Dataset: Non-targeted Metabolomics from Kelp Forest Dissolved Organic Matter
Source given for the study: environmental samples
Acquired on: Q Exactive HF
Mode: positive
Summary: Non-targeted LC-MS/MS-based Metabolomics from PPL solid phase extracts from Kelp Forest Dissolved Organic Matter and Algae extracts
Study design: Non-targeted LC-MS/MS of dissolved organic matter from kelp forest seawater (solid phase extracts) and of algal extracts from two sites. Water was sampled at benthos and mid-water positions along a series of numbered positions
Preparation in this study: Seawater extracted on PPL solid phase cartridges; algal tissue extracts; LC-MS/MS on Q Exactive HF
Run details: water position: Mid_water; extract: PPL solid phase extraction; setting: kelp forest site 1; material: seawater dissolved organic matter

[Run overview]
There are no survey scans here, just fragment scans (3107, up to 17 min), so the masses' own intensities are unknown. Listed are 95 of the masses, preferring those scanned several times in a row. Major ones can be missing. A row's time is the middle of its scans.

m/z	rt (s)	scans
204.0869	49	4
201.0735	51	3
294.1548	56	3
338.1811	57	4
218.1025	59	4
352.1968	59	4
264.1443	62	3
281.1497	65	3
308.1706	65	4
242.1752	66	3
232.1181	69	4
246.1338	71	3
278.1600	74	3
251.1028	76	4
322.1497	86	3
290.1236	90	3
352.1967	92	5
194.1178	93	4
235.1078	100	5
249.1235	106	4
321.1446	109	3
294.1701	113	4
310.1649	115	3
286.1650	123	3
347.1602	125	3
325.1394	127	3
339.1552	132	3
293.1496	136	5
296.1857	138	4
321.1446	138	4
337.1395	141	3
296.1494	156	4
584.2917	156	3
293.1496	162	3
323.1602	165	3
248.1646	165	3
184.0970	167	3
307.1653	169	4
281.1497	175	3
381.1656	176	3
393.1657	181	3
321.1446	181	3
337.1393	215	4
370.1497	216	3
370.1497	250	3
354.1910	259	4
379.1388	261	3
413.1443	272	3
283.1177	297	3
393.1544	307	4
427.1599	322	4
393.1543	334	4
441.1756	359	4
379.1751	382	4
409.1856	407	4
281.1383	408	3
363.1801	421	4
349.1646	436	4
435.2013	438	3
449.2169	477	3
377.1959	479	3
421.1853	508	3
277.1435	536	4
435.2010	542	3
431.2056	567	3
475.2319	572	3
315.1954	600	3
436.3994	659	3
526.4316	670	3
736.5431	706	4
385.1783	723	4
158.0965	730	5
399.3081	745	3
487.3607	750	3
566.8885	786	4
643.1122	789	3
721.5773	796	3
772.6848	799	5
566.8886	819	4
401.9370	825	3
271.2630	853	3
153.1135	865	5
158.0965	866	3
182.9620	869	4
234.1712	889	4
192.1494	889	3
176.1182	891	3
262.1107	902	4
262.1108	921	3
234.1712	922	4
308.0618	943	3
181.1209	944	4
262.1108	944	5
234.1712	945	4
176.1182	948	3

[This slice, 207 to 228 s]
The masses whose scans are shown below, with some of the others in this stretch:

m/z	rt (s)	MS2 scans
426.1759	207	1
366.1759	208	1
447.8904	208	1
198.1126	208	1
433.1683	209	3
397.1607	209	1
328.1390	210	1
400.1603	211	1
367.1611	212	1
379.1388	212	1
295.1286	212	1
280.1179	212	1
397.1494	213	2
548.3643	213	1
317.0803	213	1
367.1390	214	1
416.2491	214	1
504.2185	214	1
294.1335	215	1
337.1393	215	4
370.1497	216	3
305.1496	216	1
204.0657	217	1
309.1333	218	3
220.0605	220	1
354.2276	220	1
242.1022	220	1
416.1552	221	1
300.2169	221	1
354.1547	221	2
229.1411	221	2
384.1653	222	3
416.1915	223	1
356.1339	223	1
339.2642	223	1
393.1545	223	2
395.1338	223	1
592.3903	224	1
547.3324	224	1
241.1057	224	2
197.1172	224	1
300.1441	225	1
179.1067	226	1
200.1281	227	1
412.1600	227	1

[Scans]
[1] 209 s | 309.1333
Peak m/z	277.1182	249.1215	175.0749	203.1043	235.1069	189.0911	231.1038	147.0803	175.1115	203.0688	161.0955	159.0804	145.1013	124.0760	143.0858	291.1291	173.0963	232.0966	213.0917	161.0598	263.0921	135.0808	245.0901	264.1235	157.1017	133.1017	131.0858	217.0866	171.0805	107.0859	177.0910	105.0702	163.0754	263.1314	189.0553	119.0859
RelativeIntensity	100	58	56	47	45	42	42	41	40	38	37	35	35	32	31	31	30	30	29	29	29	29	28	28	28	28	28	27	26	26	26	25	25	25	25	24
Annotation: The ion is C16H21O6+. This scan alone may not settle the call.
Peaks:
105.0702 C8H9+
107.0859 C8H11+
119.0859 C9H11+
131.0858 C10H11+
133.1017 C10H13+
135.0808 C9H11O+
143.0858 C11H11+
145.1013 C11H13+
147.0803 C10H11O+
157.1017 C12H13+
159.0804 C11H11O+
161.0598 C10H9O2+
161.0955 C11H13O+
163.0754 C10H11O2+
171.0805 C12H11O+
173.0963 C12H13O+
175.0749 C11H11O2+
175.1115 C12H15O+
177.0910 C11H13O2+
189.0553 C11H9O3+
189.0911 C12H13O2+
213.0917 C14H13O2+
217.0866 C13H13O3+ (C3H8O3 lost)
263.0921 C14H15O5+ (C2H6O lost)

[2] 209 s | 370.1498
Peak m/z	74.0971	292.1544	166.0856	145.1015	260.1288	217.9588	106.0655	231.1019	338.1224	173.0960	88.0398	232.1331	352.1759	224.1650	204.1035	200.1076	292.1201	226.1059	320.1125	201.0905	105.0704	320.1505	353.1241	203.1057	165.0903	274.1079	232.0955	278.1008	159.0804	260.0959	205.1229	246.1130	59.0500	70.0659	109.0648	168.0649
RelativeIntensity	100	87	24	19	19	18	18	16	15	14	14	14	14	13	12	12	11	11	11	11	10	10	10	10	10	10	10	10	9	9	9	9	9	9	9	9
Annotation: Best ion formula, uncertain: C17H24NO8+.
Peaks:
59.0500 C3H7O+
70.0659 C4H8N+
74.0971 C4H12N+
88.0398 C3H6NO2+
105.0704 C8H9+
106.0655 C7H8N+
109.0648 C7H9O+
145.1015 C11H13+
159.0804 C11H11O+
165.0903 C10H13O2+
166.0856 C9H12NO2+
168.0649 C8H10NO3+
173.0960 C12H13O+
200.1076 C13H14NO+
201.0905 C13H13O2+
205.1229 C13H17O2+
224.1650 C13H22NO2+
231.1019 C14H15O3+
232.1331 C14H18NO2+
246.1130 C14H16NO3+
260.1288 C15H18NO3+
274.1079 C15H16NO4+
292.1544 C16H22NO4+ (CH2O4 lost)
320.1125 C16H18NO6+
353.1241 C17H21O8+ (NH3 lost)

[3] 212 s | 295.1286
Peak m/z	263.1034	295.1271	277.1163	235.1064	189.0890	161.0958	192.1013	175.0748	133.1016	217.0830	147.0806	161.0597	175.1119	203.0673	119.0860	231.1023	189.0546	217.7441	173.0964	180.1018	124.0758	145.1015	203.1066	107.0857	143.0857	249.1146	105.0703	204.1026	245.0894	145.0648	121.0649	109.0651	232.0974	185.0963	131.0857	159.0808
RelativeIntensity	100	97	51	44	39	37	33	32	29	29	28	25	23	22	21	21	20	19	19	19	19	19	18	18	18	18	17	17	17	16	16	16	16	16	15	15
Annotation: Losses from the precursor: CH4O to 263.1034, C6H6 to 217.0830. Low-mass fragments fit 133.1016 C10H13+, 131.0857 C10H11+, 124.0758 C7H10NO+, 121.0649 C8H9O+, 119.0860 C9H11+, 109.0651 C7H9O+, 107.0857 C8H11+, 105.0703 C8H9+. No formula scored well. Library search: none.

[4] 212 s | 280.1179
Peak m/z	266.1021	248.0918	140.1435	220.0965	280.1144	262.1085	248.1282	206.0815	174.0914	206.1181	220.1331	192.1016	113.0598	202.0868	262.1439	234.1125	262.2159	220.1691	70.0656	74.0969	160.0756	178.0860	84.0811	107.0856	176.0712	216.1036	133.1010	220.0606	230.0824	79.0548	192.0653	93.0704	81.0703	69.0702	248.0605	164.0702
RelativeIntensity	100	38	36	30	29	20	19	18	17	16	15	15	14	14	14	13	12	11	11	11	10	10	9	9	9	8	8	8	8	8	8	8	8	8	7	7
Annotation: The ion is C14H18NO5+.
Peaks:
69.0702 C5H9+
70.0656 C4H8N+
74.0969 C4H12N+
79.0548 C6H7+
81.0703 C6H9+
84.0811 C5H10N+
93.0704 C7H9+
107.0856 C8H11+
113.0598 C6H9O2+
133.1010 C10H13+
160.0756 C10H10NO+
164.0702 C9H10NO2+
174.0914 C11H12NO+
176.0712 C10H10NO2+
178.0860 C10H12NO2+
192.0653 C10H10NO3+ (C4H8O2 lost)
192.1016 C11H14NO2+ (C3H4O3 lost)
202.0868 C12H12NO2+ (C2H6O3 lost)
206.0815 C11H12NO3+ (C3H6O2 lost)
206.1181 C12H16NO2+ (C2H2O3 lost)
220.0606 C11H10NO4+ (C3H8O lost)
220.0965 C12H14NO3+ (C2H4O2 lost)
230.0824 C13H12NO3+
234.1125 C13H16NO3+ (CH2O2 lost)
248.0918 C13H14NO4+ (CH4O lost)
262.1085 C14H16NO4+ (H2O lost)
266.1021 C13H16NO5+ (CH2 lost)

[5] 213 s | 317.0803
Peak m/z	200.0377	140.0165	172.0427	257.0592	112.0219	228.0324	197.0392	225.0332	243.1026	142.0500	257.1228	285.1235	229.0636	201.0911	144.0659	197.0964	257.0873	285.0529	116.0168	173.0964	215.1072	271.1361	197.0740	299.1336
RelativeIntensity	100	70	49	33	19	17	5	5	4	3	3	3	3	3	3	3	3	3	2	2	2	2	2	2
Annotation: Ion C12H17N2O6S+, likely [M+H]+ of C12H16N2O6S; structure open.
Ranked candidates for C12H16N2O6S [M+H]+:
COC(=O)CNC(=O)C1CSC2(C(=O)OC)CCC(=O)N12 (in silico), p=0.11
not listed, p=0.89
Peaks:
112.0219 C5H6NS+
140.0165 C6H6NOS+
172.0427 C7H10NO2S+
197.0392 C8H9N2O2S+
200.0377 C8H10NO3S+
225.0332 C9H9N2O3S+ (C3H8O3 lost)
228.0324 C9H10NO4S+ (C3H7NO2 lost)
257.0592 C10H13N2O4S+ (C2H4O2 lost)

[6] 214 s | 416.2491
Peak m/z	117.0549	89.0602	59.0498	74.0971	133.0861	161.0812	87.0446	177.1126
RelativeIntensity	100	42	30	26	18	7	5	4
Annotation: The ion is C17H38NO10+. Class: Carboxylic acids and derivatives.
Peaks:
59.0498 C3H7O+
87.0446 C4H7O2+
89.0602 C4H9O2+
117.0549 C5H9O3+
133.0861 C6H13O3+
161.0812 C7H13O4+

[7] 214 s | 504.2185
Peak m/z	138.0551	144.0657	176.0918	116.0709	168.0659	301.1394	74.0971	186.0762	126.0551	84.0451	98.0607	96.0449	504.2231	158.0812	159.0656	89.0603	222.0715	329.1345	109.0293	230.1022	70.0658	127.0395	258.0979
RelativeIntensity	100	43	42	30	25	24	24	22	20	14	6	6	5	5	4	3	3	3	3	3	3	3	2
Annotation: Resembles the [M+H]+ spectrum of (anNAM)-Ae (CC(=O)NC1C2OCC(O2)C(O)C1OC(C)C(=O)NC(C)C(=O)NC(CCC(=O)O)C(=O)O, m/z 476.1875); the precursor differs by +C2H4. So [M+H]+ of C21H33N3O11. The link is tentative.
Peaks:
98.0607 C5H8NO+
116.0709 C5H10NO2+
126.0551 C6H8NO2+
138.0551 C7H8NO2+
144.0657 C6H10NO3+
158.0812 C7H12NO3+
168.0659 C8H10NO3+
176.0918 C7H14NO4+
186.0762 C8H12NO4+
230.1022 C10H16NO5+
258.0979 C11H16NO6+
301.1394 C13H21N2O6+
329.1345 C14H21N2O7+
504.2231 precursor

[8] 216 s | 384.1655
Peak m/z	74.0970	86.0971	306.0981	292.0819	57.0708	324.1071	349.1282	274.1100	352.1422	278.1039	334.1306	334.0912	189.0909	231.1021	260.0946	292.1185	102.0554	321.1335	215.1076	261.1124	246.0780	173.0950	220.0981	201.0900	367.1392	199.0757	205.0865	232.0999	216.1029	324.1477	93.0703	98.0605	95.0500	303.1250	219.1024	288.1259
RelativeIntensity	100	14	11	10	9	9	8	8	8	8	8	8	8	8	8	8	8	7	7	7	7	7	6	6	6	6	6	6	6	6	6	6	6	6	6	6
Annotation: The ion is C18H26NO8+.
Peaks:
57.0708 C4H9+
93.0703 C7H9+
95.0500 C6H7O+
189.0909 C12H13O2+
199.0757 C13H11O2+
205.0865 C12H13O3+
215.1076 C14H15O2+
216.1029 C13H14NO2+
219.1024 C13H15O3+
220.0981 C12H14NO3+
231.1021 C14H15O3+
261.1124 C15H17O4+
292.1185 C15H18NO5+ (C3H8O3 lost)
306.0981 C15H16NO6+
321.1335 C17H21O6+ (CH5NO2 lost)
349.1282 C18H21O7+ (H2O + NH3 lost)
367.1392 C18H23O8+ (NH3 lost)

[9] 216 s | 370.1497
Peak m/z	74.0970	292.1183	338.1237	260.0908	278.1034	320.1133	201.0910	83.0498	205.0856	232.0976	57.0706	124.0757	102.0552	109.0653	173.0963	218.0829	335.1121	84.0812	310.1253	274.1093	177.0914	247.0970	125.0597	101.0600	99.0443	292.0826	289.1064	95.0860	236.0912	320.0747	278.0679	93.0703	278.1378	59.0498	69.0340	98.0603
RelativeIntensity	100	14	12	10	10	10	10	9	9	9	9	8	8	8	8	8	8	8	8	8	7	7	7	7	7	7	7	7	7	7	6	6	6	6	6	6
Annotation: The ion is C17H24NO8+.
Peaks:
57.0706 C4H9+
59.0498 C3H7O+
69.0340 C4H5O+
83.0498 C5H7O+
93.0703 C7H9+
95.0860 C7H11+
99.0443 C5H7O2+
101.0600 C5H9O2+
109.0653 C7H9O+
125.0597 C7H9O2+
173.0963 C12H13O+
177.0914 C11H13O2+
201.0910 C13H13O2+
205.0856 C12H13O3+
232.0976 C13H14NO3+
236.0912 C12H14NO4+
247.0970 C14H15O4+
278.1034 C14H16NO5+ (C3H8O3 lost)
292.0826 C14H14NO6+
292.1183 C15H18NO5+ (C2H6O3 lost)
320.1133 C16H18NO6+
335.1121 C17H19O7+ (H2O + NH3 lost)
338.1237 C16H20NO7+ (CH4O lost)

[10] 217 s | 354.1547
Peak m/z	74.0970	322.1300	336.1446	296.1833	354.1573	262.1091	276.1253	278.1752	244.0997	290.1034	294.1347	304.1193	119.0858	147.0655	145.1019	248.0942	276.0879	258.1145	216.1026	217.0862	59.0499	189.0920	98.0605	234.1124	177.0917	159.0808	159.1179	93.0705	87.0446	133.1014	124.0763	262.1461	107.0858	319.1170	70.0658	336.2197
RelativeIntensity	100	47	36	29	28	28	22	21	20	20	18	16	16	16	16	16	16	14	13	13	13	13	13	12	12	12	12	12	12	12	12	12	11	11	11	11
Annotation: Best ion formula, uncertain: C17H24NO7+.
Peaks:
59.0499 C3H7O+
70.0658 C4H8N+
74.0970 C4H12N+
87.0446 C4H7O2+
93.0705 C7H9+
98.0605 C5H8NO+
107.0858 C8H11+
119.0858 C9H11+
124.0763 C7H10NO+
133.1014 C10H13+
145.1019 C11H13+
147.0655 C6H11O4+
159.0808 C11H11O+
159.1179 C12H15+
177.0917 C11H13O2+
189.0920 C12H13O2+
216.1026 C13H14NO2+
217.0862 C13H13O3+
234.1124 C13H16NO3+
276.0879 C14H14NO5+
290.1034 C15H16NO5+
294.1347 C15H20NO5+ (C2H4O2 lost)
304.1193 C16H18NO5+
322.1300 C16H20NO6+ (CH4O lost)
336.1446 C17H22NO6+ (H2O lost)
354.1573 precursor

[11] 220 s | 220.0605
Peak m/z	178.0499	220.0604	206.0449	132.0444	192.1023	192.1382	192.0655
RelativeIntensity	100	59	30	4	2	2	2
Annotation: Ion C11H10NO4+, likely [M+H]+ of C11H9NO4; structure open.
Peaks:
132.0444 C8H6NO+ (C3H4O3 lost)
178.0499 C9H8NO3+ (C2H2O lost)
206.0449 C10H8NO4+ (CH2 lost)
220.0604 precursor

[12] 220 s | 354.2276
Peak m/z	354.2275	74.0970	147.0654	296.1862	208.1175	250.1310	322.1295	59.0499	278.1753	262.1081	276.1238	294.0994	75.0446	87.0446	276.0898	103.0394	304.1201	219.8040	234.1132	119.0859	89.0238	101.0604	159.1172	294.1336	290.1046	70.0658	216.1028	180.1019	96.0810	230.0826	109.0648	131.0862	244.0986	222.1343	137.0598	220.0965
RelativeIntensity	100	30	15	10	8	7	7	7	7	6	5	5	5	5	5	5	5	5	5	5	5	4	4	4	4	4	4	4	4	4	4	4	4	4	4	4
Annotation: The ion is C19H32NO5+.
Peaks:
59.0499 C3H7O+
70.0658 C4H8N+
74.0970 C4H12N+
75.0446 C3H7O2+
87.0446 C4H7O2+
89.0238 C3H5O3+
96.0810 C6H10N+
101.0604 C5H9O2+
103.0394 C4H7O3+
109.0648 C7H9O+
119.0859 C9H11+
131.0862 C10H11+
137.0598 C8H9O2+
147.0654 C6H11O4+
159.1172 C12H15+
180.1019 C10H14NO2+
208.1175 C8H18NO5+
222.1343 C9H20NO5+
278.1753 C16H24NO3+ (C3H8O2 lost)
296.1862 C16H26NO4+ (C3H6O lost)
354.2275 precursor

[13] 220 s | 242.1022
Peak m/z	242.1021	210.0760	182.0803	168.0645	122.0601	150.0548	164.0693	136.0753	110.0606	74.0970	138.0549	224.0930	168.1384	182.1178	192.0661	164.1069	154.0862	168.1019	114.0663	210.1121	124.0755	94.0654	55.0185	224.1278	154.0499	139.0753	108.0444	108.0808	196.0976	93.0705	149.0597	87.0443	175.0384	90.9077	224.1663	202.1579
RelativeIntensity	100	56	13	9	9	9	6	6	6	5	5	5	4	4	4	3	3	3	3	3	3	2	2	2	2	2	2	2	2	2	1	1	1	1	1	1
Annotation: The ion is C11H16NO5+.
Peaks:
74.0970 C4H12N+
94.0654 C6H8N+
110.0606 C6H8NO+
122.0601 C7H8NO+
124.0755 C7H10NO+
136.0753 C8H10NO+
138.0549 C7H8NO2+
150.0548 C8H8NO2+ (C3H8O3 lost)
154.0862 C8H12NO2+ (C3H4O3 lost)
164.1069 C10H14NO+ (CH2O4 lost)
168.1019 C9H14NO2+ (C2H2O3 lost)
192.0661 C10H10NO3+
210.0760 C10H12NO4+ (CH4O lost)
224.0930 C11H14NO4+ (H2O lost)
242.1021 precursor

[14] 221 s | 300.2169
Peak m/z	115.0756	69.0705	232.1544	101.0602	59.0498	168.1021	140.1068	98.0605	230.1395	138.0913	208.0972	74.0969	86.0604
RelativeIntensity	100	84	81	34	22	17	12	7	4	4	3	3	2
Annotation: The ion is C16H30NO4+.
Peaks:
59.0498 C3H7O+
69.0705 C5H9+
98.0605 C5H8NO+
101.0602 C5H9O2+
115.0756 C6H11O2+
140.1068 C8H14NO+
168.1021 C9H14NO2+
232.1544 C11H22NO4+ (C5H8 lost)

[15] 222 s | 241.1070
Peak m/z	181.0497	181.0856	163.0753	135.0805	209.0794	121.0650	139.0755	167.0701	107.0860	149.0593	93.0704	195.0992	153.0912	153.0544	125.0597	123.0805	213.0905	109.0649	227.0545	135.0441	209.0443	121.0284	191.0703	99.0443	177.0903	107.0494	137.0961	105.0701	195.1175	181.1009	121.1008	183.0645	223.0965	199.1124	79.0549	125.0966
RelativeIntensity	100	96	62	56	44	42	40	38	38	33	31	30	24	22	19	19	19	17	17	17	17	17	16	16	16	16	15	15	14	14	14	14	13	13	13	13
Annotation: The ion is C12H17O5+.
Peaks:
79.0549 C6H7+
93.0704 C7H9+
99.0443 C5H7O2+
105.0701 C8H9+
107.0494 C7H7O+
107.0860 C8H11+
109.0649 C7H9O+
121.0284 C7H5O2+
121.0650 C8H9O+
121.1008 C9H13+
123.0805 C8H11O+
125.0597 C7H9O2+
125.0966 C8H13O+
135.0441 C8H7O2+
135.0805 C9H11O+
137.0961 C9H13O+
139.0755 C8H11O2+
149.0593 C9H9O2+ (C3H8O3 lost)
153.0544 C8H9O3+ (C4H8O2 lost)
153.0912 C9H13O2+ (C3H4O3 lost)
163.0753 C10H11O2+ (C2H6O3 lost)
167.0701 C9H11O3+ (C3H6O2 lost)
177.0903 C11H13O2+ (CH2O2 + H2O lost)
181.0497 C9H9O4+ (C3H8O lost)
181.0856 C10H13O3+ (C2H4O2 lost)
191.0703 C11H11O3+
223.0965 C12H15O4+ (H2O lost)

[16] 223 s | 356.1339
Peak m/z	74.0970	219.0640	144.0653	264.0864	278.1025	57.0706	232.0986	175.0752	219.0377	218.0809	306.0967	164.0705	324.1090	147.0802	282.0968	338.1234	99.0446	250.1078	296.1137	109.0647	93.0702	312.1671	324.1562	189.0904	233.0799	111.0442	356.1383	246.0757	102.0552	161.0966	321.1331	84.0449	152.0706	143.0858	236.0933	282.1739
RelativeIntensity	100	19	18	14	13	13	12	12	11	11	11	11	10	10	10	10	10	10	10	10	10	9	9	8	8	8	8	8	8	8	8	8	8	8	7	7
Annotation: Ion C16H22NO8+, likely [M+H]+ of C16H21NO8; structure open.
Peaks:
57.0706 C4H9+
74.0970 C4H12N+
84.0449 C4H6NO+
93.0702 C7H9+
99.0446 C5H7O2+
102.0552 C4H8NO2+
109.0647 C7H9O+
111.0442 C6H7O2+
143.0858 C11H11+
144.0653 C6H10NO3+
147.0802 C10H11O+
152.0706 C8H10NO2+
161.0966 C11H13O+
164.0705 C9H10NO2+
175.0752 C11H11O2+
189.0904 C12H13O2+
218.0809 C12H12NO3+
219.0377 C7H9NO7+•
246.0757 C13H12NO4+
250.1078 C13H16NO4+
264.0864 C13H14NO5+ (C3H8O3 lost)
278.1025 C14H16NO5+ (C2H6O3 lost)
282.0968 C13H16NO6+ (C3H6O2 lost)
296.1137 C14H18NO6+ (C2H4O2 lost)
324.1090 C15H18NO7+ (CH4O lost)
338.1234 C16H20NO7+ (H2O lost)
356.1383 precursor

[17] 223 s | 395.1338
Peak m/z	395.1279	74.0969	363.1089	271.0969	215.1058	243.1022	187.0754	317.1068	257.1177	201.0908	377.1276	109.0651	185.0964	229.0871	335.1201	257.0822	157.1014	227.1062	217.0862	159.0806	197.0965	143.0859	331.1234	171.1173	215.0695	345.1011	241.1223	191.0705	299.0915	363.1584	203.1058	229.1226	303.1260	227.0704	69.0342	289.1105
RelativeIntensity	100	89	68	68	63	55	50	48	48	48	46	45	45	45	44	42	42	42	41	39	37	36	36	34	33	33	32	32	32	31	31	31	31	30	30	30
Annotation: Best ion formula, uncertain: C19H23O9+.
Peaks:
69.0342 C4H5O+
109.0651 C7H9O+
143.0859 C11H11+
157.1014 C12H13+
159.0806 C11H11O+
171.1173 C13H15+
185.0964 C13H13O+
187.0754 C12H11O2+
191.0705 C11H11O3+
197.0965 C14H13O+
201.0908 C13H13O2+
217.0862 C13H13O3+
227.0704 C14H11O3+
227.1062 C15H15O2+
229.0871 C14H13O3+
229.1226 C15H17O2+
241.1223 C16H17O2+
243.1022 C15H15O3+
257.0822 C15H13O4+
257.1177 C16H17O3+
271.0969 C16H15O4+
299.0915 C17H15O5+
363.1089 C18H19O8+ (CH4O lost)

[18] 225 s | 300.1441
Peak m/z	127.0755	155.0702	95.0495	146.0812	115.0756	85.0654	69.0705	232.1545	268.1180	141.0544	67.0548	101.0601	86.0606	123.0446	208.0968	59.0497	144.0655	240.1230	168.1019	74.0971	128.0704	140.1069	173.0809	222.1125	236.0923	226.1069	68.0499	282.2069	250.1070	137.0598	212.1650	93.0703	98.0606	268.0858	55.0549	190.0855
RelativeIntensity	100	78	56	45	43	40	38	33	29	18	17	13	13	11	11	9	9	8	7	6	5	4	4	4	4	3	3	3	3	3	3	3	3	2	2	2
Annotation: Ion C14H22NO6+, likely [M+H]+ of C14H21NO6; structure open.
Peaks:
59.0497 C3H7O+
67.0548 C5H7+
69.0705 C5H9+
74.0971 C4H12N+
85.0654 C5H9O+
86.0606 C4H8NO+
95.0495 C6H7O+
101.0601 C5H9O2+
115.0756 C6H11O2+
123.0446 C7H7O2+
127.0755 C7H11O2+
128.0704 C6H10NO2+
140.1069 C8H14NO+
141.0544 C7H9O3+
144.0655 C6H10NO3+
146.0812 C6H12NO3+
155.0702 C8H11O3+
168.1019 C9H14NO2+
208.0968 C11H14NO3+ (C3H8O3 lost)
240.1230 C12H18NO4+ (C2H4O2 lost)
268.1180 C13H18NO5+ (CH4O lost)

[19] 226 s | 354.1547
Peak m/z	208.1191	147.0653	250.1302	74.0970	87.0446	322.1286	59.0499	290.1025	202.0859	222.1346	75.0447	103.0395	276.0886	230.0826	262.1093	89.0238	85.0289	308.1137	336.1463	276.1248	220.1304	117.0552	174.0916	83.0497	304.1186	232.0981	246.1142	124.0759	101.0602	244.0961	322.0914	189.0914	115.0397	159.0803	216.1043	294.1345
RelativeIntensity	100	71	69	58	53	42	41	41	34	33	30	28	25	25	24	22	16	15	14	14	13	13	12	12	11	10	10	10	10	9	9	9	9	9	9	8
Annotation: Best ion formula, uncertain: C17H24NO7+.
Peaks:
59.0499 C3H7O+
74.0970 C4H12N+
75.0447 C3H7O2+
83.0497 C5H7O+
85.0289 C4H5O2+
87.0446 C4H7O2+
89.0238 C3H5O3+
101.0602 C5H9O2+
103.0395 C4H7O3+
115.0397 C5H7O3+
117.0552 C5H9O3+
124.0759 C7H10NO+
147.0653 C6H11O4+
159.0803 C11H11O+
174.0916 C11H12NO+
189.0914 C12H13O2+
202.0859 C12H12NO2+
208.1191 C8H18NO5+
222.1346 C9H20NO5+
232.0981 C13H14NO3+
290.1025 C15H16NO5+
294.1345 C15H20NO5+ (C2H4O2 lost)
304.1186 C16H18NO5+
308.1137 C15H18NO6+ (C2H6O lost)
322.1286 C16H20NO6+ (CH4O lost)

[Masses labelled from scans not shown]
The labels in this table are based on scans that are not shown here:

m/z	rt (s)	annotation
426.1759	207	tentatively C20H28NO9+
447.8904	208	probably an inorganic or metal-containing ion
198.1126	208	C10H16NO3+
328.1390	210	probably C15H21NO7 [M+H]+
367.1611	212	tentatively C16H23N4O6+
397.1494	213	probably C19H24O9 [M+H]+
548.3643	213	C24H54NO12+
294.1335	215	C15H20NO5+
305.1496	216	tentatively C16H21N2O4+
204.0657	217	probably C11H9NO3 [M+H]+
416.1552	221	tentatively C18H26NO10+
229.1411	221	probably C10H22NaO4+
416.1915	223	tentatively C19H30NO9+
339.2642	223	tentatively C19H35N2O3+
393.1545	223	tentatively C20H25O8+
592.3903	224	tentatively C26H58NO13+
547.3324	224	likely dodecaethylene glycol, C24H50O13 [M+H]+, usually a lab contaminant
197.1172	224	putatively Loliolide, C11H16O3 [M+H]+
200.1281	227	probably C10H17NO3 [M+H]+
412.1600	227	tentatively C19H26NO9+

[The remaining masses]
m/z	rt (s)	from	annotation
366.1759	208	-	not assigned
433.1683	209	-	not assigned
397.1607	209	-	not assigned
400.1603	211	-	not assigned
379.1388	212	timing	probably [M+H-H2O]+ of the molecule that gives 397.1494 (C19H24O9)
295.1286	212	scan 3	not assigned
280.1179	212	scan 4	C14H18NO5+
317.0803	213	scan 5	probably C12H16N2O6S [M+H]+
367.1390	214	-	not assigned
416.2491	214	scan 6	C17H38NO10+, in a PEG-type series, so probably a contaminant
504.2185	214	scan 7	probably C21H33N3O11 [M+H]+
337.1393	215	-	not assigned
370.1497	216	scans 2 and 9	tentatively C17H24NO8+
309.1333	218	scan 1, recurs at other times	probably C16H21O6+ (perhaps background, or a peak's tail)
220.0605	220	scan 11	probably C11H9NO4 [M+H]+
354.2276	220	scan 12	C19H32NO5+
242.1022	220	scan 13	C11H16NO5+
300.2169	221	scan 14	C16H30NO4+
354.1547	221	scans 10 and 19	tentatively C17H24NO7+
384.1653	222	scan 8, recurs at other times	C18H26NO8+ (perhaps background, or a peak's tail)
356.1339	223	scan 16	probably C16H21NO8 [M+H]+
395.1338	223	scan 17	tentatively C19H23O9+
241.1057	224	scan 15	C12H17O5+
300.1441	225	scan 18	probably C14H21NO6 [M+H]+
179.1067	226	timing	probably [M+H-H2O]+ of the molecule that gives 197.1172 (putatively Loliolide)

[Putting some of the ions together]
- At 213 s, 2 masses probably come from one molecule, C19H24O9: 397.1494 [M+H]+ and 379.1388 [M+H-H2O]+.
- At 224 s, 2 masses probably come from one molecule, putatively Loliolide (C11H16O3): 197.1172 [M+H]+ and 179.1067 [M+H-H2O]+.